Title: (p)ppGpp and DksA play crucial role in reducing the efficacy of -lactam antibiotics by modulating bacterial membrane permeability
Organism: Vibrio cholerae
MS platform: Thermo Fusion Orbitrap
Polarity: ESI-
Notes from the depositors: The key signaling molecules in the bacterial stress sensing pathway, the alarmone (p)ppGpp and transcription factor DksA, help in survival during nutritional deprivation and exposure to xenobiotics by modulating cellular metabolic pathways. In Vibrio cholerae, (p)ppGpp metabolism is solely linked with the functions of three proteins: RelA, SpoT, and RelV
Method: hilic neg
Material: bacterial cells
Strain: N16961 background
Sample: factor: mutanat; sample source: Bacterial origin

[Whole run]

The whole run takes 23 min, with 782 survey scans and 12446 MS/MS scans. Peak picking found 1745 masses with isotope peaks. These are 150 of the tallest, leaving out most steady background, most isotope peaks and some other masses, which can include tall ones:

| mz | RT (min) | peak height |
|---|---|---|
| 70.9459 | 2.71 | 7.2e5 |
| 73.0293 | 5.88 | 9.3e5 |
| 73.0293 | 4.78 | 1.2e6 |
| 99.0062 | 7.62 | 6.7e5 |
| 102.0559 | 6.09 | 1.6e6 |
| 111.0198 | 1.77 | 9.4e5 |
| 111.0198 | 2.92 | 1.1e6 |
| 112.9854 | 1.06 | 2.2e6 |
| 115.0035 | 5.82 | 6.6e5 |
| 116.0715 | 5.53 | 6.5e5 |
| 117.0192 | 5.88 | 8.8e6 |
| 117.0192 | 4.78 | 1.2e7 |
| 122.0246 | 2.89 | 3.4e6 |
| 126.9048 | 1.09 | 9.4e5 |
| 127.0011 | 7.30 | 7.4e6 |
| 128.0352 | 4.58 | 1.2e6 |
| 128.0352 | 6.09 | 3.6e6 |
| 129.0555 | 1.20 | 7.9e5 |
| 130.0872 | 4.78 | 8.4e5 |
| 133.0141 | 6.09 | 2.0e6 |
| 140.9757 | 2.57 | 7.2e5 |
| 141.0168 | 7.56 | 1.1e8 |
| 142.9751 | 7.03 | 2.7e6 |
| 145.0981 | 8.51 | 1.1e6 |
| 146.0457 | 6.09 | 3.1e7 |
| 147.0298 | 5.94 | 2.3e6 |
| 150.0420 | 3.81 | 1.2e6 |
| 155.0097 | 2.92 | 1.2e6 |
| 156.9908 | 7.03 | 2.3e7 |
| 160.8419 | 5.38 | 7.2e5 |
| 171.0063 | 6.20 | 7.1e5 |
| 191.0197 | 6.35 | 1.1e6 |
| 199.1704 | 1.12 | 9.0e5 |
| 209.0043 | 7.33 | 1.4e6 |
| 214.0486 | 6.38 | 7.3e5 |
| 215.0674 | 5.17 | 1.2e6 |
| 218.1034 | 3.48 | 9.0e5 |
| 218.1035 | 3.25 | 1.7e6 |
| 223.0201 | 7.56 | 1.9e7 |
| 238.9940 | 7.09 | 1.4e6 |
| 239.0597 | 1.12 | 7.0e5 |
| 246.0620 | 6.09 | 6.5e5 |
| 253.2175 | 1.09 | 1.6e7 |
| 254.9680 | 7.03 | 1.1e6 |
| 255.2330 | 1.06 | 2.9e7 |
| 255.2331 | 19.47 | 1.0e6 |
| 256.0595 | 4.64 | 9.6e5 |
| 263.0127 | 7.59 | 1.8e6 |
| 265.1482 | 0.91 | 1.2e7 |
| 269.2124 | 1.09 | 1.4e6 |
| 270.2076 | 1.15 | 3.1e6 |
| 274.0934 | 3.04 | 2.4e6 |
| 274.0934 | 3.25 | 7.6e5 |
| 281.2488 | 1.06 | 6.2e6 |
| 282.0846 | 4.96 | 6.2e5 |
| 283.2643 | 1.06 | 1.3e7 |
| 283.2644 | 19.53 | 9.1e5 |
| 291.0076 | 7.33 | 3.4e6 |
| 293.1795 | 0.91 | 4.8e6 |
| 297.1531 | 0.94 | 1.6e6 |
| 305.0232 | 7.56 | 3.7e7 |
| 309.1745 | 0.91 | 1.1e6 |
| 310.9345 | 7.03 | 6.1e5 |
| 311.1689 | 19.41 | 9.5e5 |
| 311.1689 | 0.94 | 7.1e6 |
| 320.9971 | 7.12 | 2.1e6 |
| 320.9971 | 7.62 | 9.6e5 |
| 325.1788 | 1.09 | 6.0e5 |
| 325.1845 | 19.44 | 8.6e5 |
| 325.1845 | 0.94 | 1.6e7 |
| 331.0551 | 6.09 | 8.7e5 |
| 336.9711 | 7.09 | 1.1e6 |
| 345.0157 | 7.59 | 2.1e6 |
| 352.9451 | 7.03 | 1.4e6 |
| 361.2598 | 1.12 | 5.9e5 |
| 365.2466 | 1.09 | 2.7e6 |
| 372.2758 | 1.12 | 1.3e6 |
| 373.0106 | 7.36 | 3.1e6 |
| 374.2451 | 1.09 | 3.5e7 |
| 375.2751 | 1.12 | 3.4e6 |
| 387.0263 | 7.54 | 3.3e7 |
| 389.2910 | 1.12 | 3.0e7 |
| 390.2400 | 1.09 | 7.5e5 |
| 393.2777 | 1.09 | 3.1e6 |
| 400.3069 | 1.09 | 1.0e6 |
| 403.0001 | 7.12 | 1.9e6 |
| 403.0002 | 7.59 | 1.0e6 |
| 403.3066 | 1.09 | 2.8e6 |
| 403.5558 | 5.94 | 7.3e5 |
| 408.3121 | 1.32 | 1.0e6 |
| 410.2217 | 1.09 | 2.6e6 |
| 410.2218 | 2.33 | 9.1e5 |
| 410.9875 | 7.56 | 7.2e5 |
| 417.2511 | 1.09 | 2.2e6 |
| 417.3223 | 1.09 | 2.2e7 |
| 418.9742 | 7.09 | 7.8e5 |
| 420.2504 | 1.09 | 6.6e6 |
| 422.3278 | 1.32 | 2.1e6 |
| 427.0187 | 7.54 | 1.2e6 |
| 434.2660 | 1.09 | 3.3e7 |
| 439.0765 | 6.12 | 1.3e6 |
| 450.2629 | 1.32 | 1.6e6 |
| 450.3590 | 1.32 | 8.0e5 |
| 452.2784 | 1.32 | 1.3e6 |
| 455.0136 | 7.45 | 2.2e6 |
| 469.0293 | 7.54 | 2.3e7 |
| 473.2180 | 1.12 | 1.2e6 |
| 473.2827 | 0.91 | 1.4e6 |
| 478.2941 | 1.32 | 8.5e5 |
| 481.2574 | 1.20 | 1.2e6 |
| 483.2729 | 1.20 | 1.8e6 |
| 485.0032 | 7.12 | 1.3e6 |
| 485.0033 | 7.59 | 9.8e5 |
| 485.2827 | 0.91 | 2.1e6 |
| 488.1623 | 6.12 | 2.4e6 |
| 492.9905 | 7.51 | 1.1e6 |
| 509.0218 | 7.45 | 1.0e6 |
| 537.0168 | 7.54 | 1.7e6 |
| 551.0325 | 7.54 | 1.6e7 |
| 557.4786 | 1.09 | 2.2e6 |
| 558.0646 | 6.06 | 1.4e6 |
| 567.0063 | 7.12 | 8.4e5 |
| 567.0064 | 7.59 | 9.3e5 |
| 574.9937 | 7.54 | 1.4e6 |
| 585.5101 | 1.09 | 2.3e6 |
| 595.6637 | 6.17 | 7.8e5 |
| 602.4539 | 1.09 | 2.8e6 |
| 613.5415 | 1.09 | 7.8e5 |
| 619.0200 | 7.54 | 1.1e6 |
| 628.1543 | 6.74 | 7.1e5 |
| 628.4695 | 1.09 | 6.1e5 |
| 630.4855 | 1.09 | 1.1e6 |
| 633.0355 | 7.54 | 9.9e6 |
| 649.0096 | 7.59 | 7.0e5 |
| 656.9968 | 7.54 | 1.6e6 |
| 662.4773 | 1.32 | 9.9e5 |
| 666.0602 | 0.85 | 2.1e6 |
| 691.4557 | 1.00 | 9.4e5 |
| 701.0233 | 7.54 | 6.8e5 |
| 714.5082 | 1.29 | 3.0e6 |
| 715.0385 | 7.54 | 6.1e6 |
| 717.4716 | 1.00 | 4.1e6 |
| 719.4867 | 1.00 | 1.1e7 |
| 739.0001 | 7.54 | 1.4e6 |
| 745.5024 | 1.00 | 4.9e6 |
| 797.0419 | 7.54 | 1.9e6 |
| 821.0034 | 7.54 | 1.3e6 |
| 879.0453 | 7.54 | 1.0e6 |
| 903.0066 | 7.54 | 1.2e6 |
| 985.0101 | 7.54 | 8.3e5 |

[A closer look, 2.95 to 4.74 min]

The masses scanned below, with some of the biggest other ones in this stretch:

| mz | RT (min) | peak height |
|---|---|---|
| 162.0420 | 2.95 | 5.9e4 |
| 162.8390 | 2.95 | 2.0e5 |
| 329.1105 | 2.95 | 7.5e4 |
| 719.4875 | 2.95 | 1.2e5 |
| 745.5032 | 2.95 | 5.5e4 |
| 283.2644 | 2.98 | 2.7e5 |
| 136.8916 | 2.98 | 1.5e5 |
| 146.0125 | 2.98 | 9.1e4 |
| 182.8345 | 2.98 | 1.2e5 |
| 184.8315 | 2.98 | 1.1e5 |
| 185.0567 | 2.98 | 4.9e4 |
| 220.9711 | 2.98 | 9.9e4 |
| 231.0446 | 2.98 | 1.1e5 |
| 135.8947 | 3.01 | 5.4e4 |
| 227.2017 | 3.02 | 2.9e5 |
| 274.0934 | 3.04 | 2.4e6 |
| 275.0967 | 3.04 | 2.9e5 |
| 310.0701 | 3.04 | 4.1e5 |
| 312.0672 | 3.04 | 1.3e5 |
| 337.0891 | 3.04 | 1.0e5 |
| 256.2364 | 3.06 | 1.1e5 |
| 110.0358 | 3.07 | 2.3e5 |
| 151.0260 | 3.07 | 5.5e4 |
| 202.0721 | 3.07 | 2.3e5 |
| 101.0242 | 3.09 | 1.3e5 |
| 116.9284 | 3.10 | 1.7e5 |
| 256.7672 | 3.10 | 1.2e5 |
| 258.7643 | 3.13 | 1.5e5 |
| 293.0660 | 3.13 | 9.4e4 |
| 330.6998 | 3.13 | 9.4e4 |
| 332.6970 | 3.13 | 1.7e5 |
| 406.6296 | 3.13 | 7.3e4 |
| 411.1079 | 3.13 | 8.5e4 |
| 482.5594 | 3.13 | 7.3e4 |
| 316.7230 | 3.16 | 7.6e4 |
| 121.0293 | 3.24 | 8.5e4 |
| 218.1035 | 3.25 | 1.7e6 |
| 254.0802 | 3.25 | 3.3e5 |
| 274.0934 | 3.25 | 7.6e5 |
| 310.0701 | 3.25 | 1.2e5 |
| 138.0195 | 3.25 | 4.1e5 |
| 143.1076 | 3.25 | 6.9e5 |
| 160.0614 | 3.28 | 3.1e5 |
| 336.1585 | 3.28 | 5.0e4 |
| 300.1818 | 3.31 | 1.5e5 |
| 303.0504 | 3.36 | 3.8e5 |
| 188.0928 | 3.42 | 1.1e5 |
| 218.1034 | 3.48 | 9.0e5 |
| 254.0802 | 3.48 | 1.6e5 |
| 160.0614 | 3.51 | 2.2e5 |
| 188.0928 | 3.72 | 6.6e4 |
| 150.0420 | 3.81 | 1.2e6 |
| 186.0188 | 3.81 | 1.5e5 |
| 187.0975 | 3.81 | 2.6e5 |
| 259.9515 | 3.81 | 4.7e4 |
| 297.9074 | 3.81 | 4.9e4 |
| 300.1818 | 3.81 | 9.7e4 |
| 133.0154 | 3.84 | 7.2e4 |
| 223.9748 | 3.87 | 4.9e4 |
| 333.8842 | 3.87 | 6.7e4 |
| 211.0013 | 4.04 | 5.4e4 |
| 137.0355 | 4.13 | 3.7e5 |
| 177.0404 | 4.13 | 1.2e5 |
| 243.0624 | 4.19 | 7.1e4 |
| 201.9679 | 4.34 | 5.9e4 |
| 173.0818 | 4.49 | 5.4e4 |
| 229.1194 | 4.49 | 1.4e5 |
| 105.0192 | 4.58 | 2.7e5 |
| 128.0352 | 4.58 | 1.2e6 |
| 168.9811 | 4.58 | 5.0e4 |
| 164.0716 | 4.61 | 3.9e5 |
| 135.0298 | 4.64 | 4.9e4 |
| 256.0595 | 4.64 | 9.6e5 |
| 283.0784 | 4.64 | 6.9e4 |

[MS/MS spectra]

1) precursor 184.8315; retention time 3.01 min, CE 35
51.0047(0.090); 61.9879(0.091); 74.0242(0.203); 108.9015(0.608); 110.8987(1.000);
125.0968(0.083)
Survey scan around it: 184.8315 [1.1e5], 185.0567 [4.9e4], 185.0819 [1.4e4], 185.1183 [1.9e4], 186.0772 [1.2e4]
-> Likely inorganic or metal-containing ion. A better scan would help confirm this. The spectrum may be mixed.

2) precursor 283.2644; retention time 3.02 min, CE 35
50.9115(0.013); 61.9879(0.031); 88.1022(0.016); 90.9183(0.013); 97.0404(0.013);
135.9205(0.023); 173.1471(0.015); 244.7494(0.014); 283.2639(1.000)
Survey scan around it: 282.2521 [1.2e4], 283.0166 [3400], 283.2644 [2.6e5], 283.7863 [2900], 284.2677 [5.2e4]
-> Ion formula probably C18H35O2-.

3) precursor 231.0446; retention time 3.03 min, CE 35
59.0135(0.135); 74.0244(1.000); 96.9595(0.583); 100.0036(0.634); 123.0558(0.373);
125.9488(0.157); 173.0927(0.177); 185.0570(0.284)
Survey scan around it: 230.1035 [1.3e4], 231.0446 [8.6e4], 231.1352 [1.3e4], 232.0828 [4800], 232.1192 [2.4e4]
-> Likely formula C8H12N2O4S ([M-H]-, ion C8H11N2O4S-). Likely class: Carboxylic acids and derivatives. A better scan would help confirm this.
Assigned peaks: 59.0135 = C2H3O2-; 74.0244 = C2H4NO2-; 96.9595 = HO4S-; 100.0036 = C3H2NO3-; 123.0558 = C6H7N2O-; 185.0570 = C7H9N2O4-

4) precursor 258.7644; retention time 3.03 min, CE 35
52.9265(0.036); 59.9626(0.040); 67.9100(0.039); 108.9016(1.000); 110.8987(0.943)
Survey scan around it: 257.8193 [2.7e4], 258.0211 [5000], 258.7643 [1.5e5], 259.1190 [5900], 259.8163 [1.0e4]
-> Likely inorganic or metal-containing ion.

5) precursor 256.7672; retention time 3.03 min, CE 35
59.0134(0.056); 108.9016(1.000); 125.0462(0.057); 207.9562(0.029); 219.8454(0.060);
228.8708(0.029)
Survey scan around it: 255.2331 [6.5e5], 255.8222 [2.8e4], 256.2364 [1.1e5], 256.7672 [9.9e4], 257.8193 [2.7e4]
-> Likely inorganic or metal-containing ion. The spectrum may be mixed.

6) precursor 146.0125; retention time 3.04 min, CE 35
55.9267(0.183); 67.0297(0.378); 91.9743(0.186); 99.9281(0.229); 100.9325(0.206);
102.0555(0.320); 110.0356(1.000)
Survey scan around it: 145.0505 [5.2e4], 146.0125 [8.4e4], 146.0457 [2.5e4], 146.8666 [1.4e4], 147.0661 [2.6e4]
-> Ion formula probably C4H5ClN3O-.
Assigned peaks: 67.0297 = C3H3N2-; 110.0356 = C4H4N3O-
Candidates for C4H6ClN3O [M-H]-, with the chance of each: 3-(chloromethyl)-4-methyl-1H-1,2,4-triazol-5-one, Cn1c(CCl)n[nH]c1=O 0.16; other 0.84

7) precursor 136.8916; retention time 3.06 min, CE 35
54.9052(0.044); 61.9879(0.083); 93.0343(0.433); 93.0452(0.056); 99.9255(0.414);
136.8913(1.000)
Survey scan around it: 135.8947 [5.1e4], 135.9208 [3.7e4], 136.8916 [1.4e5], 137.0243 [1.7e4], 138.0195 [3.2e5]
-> No confident match or formula.

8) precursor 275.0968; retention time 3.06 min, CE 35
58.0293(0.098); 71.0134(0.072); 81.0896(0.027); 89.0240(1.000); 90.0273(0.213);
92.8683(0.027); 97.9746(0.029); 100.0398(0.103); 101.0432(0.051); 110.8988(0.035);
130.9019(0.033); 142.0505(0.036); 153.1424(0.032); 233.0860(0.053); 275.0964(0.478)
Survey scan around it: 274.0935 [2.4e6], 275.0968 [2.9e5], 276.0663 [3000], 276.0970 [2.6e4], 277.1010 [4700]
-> Likely formula C11H17NO7 ([M-H]-, ion C11H16NO7-). The selected precursor is its M+1 isotope peak.

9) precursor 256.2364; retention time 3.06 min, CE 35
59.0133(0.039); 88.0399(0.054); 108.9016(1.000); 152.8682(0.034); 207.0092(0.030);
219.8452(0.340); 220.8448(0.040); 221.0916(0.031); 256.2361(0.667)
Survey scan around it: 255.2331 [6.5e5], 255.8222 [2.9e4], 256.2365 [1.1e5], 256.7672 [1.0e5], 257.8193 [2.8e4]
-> The ion is C16H31O2-. The selected precursor is its M+1 isotope peak. The spectrum may be mixed.

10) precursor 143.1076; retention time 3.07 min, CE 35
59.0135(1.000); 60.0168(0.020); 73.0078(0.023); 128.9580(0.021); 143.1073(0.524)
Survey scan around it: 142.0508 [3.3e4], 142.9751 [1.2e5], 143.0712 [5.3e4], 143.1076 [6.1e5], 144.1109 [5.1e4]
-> Likely formula C8H16O2 ([M-H]-, ion C8H15O2-).
Assigned peaks: 59.0135 = C2H3O2-; 143.1073 = C8H15O2- precursor
Candidates for C8H16O2 [M-H]-, with the chance of each: Hexyl acetate, CCCCCCOC(C)=O 0.25; other 0.75

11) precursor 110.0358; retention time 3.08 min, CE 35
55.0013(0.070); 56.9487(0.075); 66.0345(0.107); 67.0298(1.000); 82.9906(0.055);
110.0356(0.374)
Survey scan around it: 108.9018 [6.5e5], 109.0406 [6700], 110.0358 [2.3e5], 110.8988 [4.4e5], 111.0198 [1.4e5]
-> Likely formula C4H5N3O ([M-H]-, ion C4H4N3O-). A better scan would help confirm this.
Assigned peaks: 67.0298 = C3H3N2-; 110.0356 = C4H4N3O- precursor
Candidates for C4H5N3O [M-H]-, with the chance of each: Cytosine, N=c1ccnc(O)[nH]1 0.13; Isocytosine, Nc1nc(=O)cc[nH]1 0.06; other 0.81

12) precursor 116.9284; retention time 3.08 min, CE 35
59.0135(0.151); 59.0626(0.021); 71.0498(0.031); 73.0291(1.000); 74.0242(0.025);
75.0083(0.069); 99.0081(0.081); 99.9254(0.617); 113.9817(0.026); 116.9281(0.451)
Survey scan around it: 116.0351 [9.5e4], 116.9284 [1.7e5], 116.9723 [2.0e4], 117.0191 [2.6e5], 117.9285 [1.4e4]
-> Unknown. The spectrum may be mixed.

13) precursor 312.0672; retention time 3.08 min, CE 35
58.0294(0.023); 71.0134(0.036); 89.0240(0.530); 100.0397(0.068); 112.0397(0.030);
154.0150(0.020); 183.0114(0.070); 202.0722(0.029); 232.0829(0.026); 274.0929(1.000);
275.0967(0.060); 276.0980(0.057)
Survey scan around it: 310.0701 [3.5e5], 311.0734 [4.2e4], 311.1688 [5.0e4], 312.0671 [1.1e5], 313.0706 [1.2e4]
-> Likely formula C11H17NO7 ([M+Cl]-, ion C11H17ClNO7-). The selected precursor is its M+2 isotope peak.

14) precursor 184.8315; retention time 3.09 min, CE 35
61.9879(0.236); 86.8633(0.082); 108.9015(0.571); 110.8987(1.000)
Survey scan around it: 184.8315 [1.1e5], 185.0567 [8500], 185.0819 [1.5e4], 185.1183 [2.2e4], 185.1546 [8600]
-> Likely inorganic or metal-containing ion. A better scan would help confirm this.

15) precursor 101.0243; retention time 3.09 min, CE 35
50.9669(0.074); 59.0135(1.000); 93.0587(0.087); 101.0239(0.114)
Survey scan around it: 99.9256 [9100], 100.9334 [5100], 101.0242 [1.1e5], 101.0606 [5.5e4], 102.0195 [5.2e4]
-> Ion formula probably C4H5O3-.
Assigned peaks: 59.0135 = C2H3O2-; 101.0239 = C4H5O3- precursor

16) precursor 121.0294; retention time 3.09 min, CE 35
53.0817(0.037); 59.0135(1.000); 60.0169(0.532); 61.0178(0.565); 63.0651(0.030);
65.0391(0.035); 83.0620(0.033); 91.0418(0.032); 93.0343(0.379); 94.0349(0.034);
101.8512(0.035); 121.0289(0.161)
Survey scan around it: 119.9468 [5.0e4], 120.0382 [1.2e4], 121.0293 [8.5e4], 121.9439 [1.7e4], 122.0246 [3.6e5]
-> Likely formula C7H6O2 ([M-H]-, ion C7H5O2-).

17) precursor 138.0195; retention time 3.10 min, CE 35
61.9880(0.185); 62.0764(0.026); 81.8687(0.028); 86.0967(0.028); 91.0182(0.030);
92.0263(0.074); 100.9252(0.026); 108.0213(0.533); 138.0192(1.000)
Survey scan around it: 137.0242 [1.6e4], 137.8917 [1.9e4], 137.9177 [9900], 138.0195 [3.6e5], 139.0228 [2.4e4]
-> The ion is C6H4NO3-.

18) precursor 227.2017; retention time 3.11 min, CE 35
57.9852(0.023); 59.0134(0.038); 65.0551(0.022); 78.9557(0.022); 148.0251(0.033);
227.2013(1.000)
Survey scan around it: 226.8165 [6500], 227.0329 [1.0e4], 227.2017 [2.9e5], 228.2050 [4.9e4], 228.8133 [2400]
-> Likely formula C14H28O2 ([M-H]-, ion C14H27O2-).

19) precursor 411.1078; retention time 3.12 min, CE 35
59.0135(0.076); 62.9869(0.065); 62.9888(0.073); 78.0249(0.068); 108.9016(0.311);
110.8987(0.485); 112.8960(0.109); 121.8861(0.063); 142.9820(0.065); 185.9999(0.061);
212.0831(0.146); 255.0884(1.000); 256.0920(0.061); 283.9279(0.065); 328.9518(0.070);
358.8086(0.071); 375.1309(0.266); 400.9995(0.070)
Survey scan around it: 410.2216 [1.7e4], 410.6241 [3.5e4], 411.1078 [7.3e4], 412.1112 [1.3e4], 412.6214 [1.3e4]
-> [M+Cl]- of C17H20N4O6, probably Riboflavin, Cc1cc2nc3c(=O)[nH]c(=O)nc-3n(CC(O)C(O)C(O)CO)c2cc1C. Likely class: Pteridines and derivatives. A better scan would help confirm this.
Assigned peaks: 59.0135 = C2H3O2-; 212.0831 = C12H10N3O-; 255.0884 = C13H11N4O2-; 375.1309 = C17H19N4O6-
Candidates for C17H20N4O6 [M+Cl]-, with the chance of each: Riboflavin, Cc1cc2nc3c(=O)[nH]c(=O)nc-3n(CC(O)C(O)C(O)CO)c2cc1C 0.81; Cc1ccc2c(nc3c(=O)[nH]c(=O)nc-3n2CC(O)C(O)C(O)CO)c1C 0.12; other 0.07

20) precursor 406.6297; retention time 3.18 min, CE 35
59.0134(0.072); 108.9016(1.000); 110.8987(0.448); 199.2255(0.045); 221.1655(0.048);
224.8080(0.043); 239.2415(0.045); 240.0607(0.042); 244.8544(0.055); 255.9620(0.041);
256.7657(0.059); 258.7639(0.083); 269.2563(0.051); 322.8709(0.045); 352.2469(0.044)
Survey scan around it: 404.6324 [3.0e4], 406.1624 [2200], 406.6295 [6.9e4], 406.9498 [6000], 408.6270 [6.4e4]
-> Likely inorganic or metal-containing ion.

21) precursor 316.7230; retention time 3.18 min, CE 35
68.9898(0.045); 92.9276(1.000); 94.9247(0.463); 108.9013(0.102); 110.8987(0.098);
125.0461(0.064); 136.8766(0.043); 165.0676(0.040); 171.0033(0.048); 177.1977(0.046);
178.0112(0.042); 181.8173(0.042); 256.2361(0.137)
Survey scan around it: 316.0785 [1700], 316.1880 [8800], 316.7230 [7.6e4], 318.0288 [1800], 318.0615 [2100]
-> Likely inorganic or metal-containing ion.

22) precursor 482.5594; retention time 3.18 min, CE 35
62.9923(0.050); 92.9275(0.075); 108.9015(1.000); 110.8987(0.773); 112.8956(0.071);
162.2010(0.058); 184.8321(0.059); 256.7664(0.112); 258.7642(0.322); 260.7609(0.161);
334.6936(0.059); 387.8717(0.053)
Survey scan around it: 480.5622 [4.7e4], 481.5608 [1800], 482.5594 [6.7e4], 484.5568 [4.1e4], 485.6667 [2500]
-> Likely inorganic or metal-containing ion.

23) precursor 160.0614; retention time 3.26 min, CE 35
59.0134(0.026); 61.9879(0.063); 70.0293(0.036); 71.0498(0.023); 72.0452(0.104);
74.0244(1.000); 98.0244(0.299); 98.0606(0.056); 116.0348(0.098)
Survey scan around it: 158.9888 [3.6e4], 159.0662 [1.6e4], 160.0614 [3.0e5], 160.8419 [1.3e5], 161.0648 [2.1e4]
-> Likely formula C6H11NO4 ([M-H]-, ion C6H10NO4-). Likely class: Carboxylic acids and derivatives.
Assigned peaks: 72.0452 = C3H6NO-; 74.0244 = C2H4NO2-; 98.0244 = C4H4NO2-; 98.0606 = C5H8NO-; 116.0348 = C4H6NO3-
Candidates for C6H11NO4 [M-H]-, with the chance of each: N-acetyl-threonine, CC(=O)NC(C(=O)O)C(C)O 0.26; 3-hydroxybutyroyl glycine, CC(O)CC(=O)NCC(=O)O 0.05; other 0.69

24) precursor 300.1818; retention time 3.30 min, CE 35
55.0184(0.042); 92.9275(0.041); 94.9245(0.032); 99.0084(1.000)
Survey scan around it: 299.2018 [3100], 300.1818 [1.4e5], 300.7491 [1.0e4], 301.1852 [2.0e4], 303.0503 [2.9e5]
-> Candidate ion formulas, none certain: C15H26NO5- 0.91. The first would be C15H27NO5 as [M-H]-. If C15H26NO5-: fragments: 99.0084 C4H3O3-, 55.0184 C3H3O-.

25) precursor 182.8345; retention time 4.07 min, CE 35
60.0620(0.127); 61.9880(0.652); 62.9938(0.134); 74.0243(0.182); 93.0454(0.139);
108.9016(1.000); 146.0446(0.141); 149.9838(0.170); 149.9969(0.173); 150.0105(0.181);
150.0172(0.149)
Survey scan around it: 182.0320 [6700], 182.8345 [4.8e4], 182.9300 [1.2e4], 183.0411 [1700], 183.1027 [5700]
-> No annotation.

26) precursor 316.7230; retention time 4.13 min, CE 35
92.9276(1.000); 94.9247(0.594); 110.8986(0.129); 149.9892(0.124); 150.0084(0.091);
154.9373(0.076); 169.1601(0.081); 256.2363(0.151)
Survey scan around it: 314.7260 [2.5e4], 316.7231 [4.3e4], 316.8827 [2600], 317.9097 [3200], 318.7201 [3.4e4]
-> Likely inorganic or metal-containing ion.

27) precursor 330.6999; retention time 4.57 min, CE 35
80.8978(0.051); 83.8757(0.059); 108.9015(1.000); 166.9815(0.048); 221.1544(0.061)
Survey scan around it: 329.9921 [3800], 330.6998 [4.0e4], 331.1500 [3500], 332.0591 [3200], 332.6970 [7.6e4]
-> Likely inorganic or metal-containing ion.

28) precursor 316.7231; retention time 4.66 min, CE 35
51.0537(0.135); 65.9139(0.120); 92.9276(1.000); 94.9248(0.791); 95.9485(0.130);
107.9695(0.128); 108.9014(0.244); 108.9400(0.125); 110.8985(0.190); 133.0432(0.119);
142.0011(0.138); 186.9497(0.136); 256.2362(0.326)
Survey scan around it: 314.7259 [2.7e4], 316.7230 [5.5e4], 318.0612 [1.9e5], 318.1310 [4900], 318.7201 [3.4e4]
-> Likely inorganic or metal-containing ion.

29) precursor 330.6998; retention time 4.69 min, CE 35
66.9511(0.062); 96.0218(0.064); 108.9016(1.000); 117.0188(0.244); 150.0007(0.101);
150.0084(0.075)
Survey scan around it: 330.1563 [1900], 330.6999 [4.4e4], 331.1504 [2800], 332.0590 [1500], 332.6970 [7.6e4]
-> Likely inorganic or metal-containing ion.

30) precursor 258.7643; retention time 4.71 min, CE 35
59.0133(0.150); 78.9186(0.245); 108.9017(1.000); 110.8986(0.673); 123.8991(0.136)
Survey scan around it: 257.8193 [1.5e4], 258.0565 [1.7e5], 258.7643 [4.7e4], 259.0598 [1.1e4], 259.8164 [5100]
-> Likely inorganic or metal-containing ion. The spectrum may be mixed.

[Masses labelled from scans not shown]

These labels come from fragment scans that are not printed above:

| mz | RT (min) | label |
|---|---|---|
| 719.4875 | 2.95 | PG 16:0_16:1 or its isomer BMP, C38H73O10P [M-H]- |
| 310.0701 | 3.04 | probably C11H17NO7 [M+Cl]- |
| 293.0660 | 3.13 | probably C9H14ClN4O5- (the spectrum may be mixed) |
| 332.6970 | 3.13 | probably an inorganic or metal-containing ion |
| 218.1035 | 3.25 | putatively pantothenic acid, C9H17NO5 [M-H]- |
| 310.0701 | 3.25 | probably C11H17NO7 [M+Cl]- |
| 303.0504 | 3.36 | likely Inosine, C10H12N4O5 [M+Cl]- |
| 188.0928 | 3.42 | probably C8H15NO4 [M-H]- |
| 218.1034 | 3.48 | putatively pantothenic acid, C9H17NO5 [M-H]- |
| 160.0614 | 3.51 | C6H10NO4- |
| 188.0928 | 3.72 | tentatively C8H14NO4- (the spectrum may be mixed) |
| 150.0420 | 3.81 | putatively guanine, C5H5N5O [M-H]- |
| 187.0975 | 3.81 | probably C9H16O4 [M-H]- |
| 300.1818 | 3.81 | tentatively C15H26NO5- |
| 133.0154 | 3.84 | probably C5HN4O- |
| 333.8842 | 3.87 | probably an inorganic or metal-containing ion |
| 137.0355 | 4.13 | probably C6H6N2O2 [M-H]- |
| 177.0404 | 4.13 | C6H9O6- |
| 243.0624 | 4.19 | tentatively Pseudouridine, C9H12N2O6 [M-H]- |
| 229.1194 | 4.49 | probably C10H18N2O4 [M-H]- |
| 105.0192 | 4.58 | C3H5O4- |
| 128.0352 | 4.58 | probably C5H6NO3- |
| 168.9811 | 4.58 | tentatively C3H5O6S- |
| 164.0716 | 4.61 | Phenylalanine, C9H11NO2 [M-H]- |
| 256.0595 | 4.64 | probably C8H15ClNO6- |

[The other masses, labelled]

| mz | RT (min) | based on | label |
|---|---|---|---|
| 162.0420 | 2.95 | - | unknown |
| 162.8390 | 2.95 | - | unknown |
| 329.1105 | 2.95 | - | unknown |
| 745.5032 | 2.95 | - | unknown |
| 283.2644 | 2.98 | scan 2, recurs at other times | tentatively C18H35O2- (perhaps background, or a peak's tail) |
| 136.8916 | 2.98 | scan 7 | unknown |
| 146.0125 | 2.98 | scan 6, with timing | probably [M+Cl]- of the molecule that gives 110.0358 (C4H5N3O) |
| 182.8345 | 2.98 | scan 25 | unknown |
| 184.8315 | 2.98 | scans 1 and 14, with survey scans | probably an isotope peak of 182.8345 |
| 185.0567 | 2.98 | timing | probably an in-source fragment of the molecule that gives 231.0446 (C8H12N2O4S) |
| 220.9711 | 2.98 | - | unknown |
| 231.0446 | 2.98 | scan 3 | probably C8H12N2O4S [M-H]- |
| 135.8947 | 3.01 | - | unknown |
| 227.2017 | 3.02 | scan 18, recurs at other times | probably C14H28O2 [M-H]- (perhaps background, or a peak's tail) |
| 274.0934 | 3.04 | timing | probably [M-H]- of the molecule that gives 310.0701 (C11H17NO7) |
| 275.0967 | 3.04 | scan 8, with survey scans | probably an isotope peak of 274.0934 |
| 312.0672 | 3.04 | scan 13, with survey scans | probably an isotope peak of 310.0701 |
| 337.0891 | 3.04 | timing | probably [M+NO3]- of the molecule that gives 310.0701 (C11H17NO7) |
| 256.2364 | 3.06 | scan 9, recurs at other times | perhaps an isotope peak of C16H31O2- (perhaps background, or a peak's tail) |
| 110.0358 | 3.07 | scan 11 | probably C4H5N3O [M-H]- |
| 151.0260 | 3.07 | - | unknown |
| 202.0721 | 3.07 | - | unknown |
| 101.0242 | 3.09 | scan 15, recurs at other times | tentatively C4H5O3- (perhaps background, or a peak's tail) |
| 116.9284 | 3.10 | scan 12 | unknown |
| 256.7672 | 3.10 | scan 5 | probably an inorganic or metal-containing ion |
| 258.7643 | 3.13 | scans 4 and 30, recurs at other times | probably an inorganic or metal-containing ion (perhaps background, or a peak's tail) |
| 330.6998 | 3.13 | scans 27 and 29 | probably an inorganic or metal-containing ion |
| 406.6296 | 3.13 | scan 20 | probably an inorganic or metal-containing ion |
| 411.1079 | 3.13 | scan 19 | likely Riboflavin, C17H20N4O6 [M+Cl]- |
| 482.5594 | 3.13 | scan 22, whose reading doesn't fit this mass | unknown |
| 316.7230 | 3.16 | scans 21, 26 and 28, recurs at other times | probably an inorganic or metal-containing ion (perhaps background, or a peak's tail) |
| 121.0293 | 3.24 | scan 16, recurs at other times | probably C7H6O2 [M-H]- (perhaps background, or a peak's tail) |
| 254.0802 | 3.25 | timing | probably [M+Cl]- of the molecule that gives 218.1035 (putatively pantothenic acid) |
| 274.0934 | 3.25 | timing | probably [M-H]- of the molecule that gives 310.0701 (C11H17NO7) |
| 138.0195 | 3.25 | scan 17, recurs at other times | probably C6H4NO3- (perhaps background, or a peak's tail) |
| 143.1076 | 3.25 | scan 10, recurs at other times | probably C8H16O2 [M-H]- (perhaps background, or a peak's tail) |
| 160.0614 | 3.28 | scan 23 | probably C6H11NO4 [M-H]- |
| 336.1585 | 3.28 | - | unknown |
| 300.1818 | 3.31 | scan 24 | unknown |
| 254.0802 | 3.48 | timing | probably [M+Cl]- of the molecule that gives 218.1034 (putatively pantothenic acid) |
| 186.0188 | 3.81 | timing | probably [M+Cl]- of the molecule that gives 150.0420 (putatively guanine) |
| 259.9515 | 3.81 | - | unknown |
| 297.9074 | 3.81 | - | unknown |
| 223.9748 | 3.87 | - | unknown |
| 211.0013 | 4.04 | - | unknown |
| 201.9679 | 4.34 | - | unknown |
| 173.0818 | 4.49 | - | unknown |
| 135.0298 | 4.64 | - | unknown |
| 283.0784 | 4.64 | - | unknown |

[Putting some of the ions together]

- At 2.98 min, 2 masses probably come from one molecule, C8H12N2O4S: 231.0446 [M-H]- and 185.0567 fragment.
- At 3.04 min, 3 masses probably come from one molecule, C11H17NO7: 310.0701 [M+Cl]-, 274.0934 [M-H]- and 337.0891 [M+NO3]-.
- At 3.07 min, 2 masses probably come from one molecule, C4H5N3O: 110.0358 [M-H]- and 146.0125 [M+Cl]-.
- At 3.25 min, 2 masses probably come from one molecule, putatively pantothenic acid (C9H17NO5): 218.1035 [M-H]- and 254.0802 [M+Cl]-.
- At 3.25 min, 2 masses probably come from one molecule, C11H17NO7: 310.0701 [M+Cl]- and 274.0934 [M-H]-.
- At 3.48 min, 2 masses probably come from one molecule, putatively pantothenic acid (C9H17NO5): 218.1034 [M-H]- and 254.0802 [M+Cl]-.
- At 3.81 min, 2 masses probably come from one molecule, putatively guanine (C5H5N5O): 150.0420 [M-H]- and 186.0188 [M+Cl]-.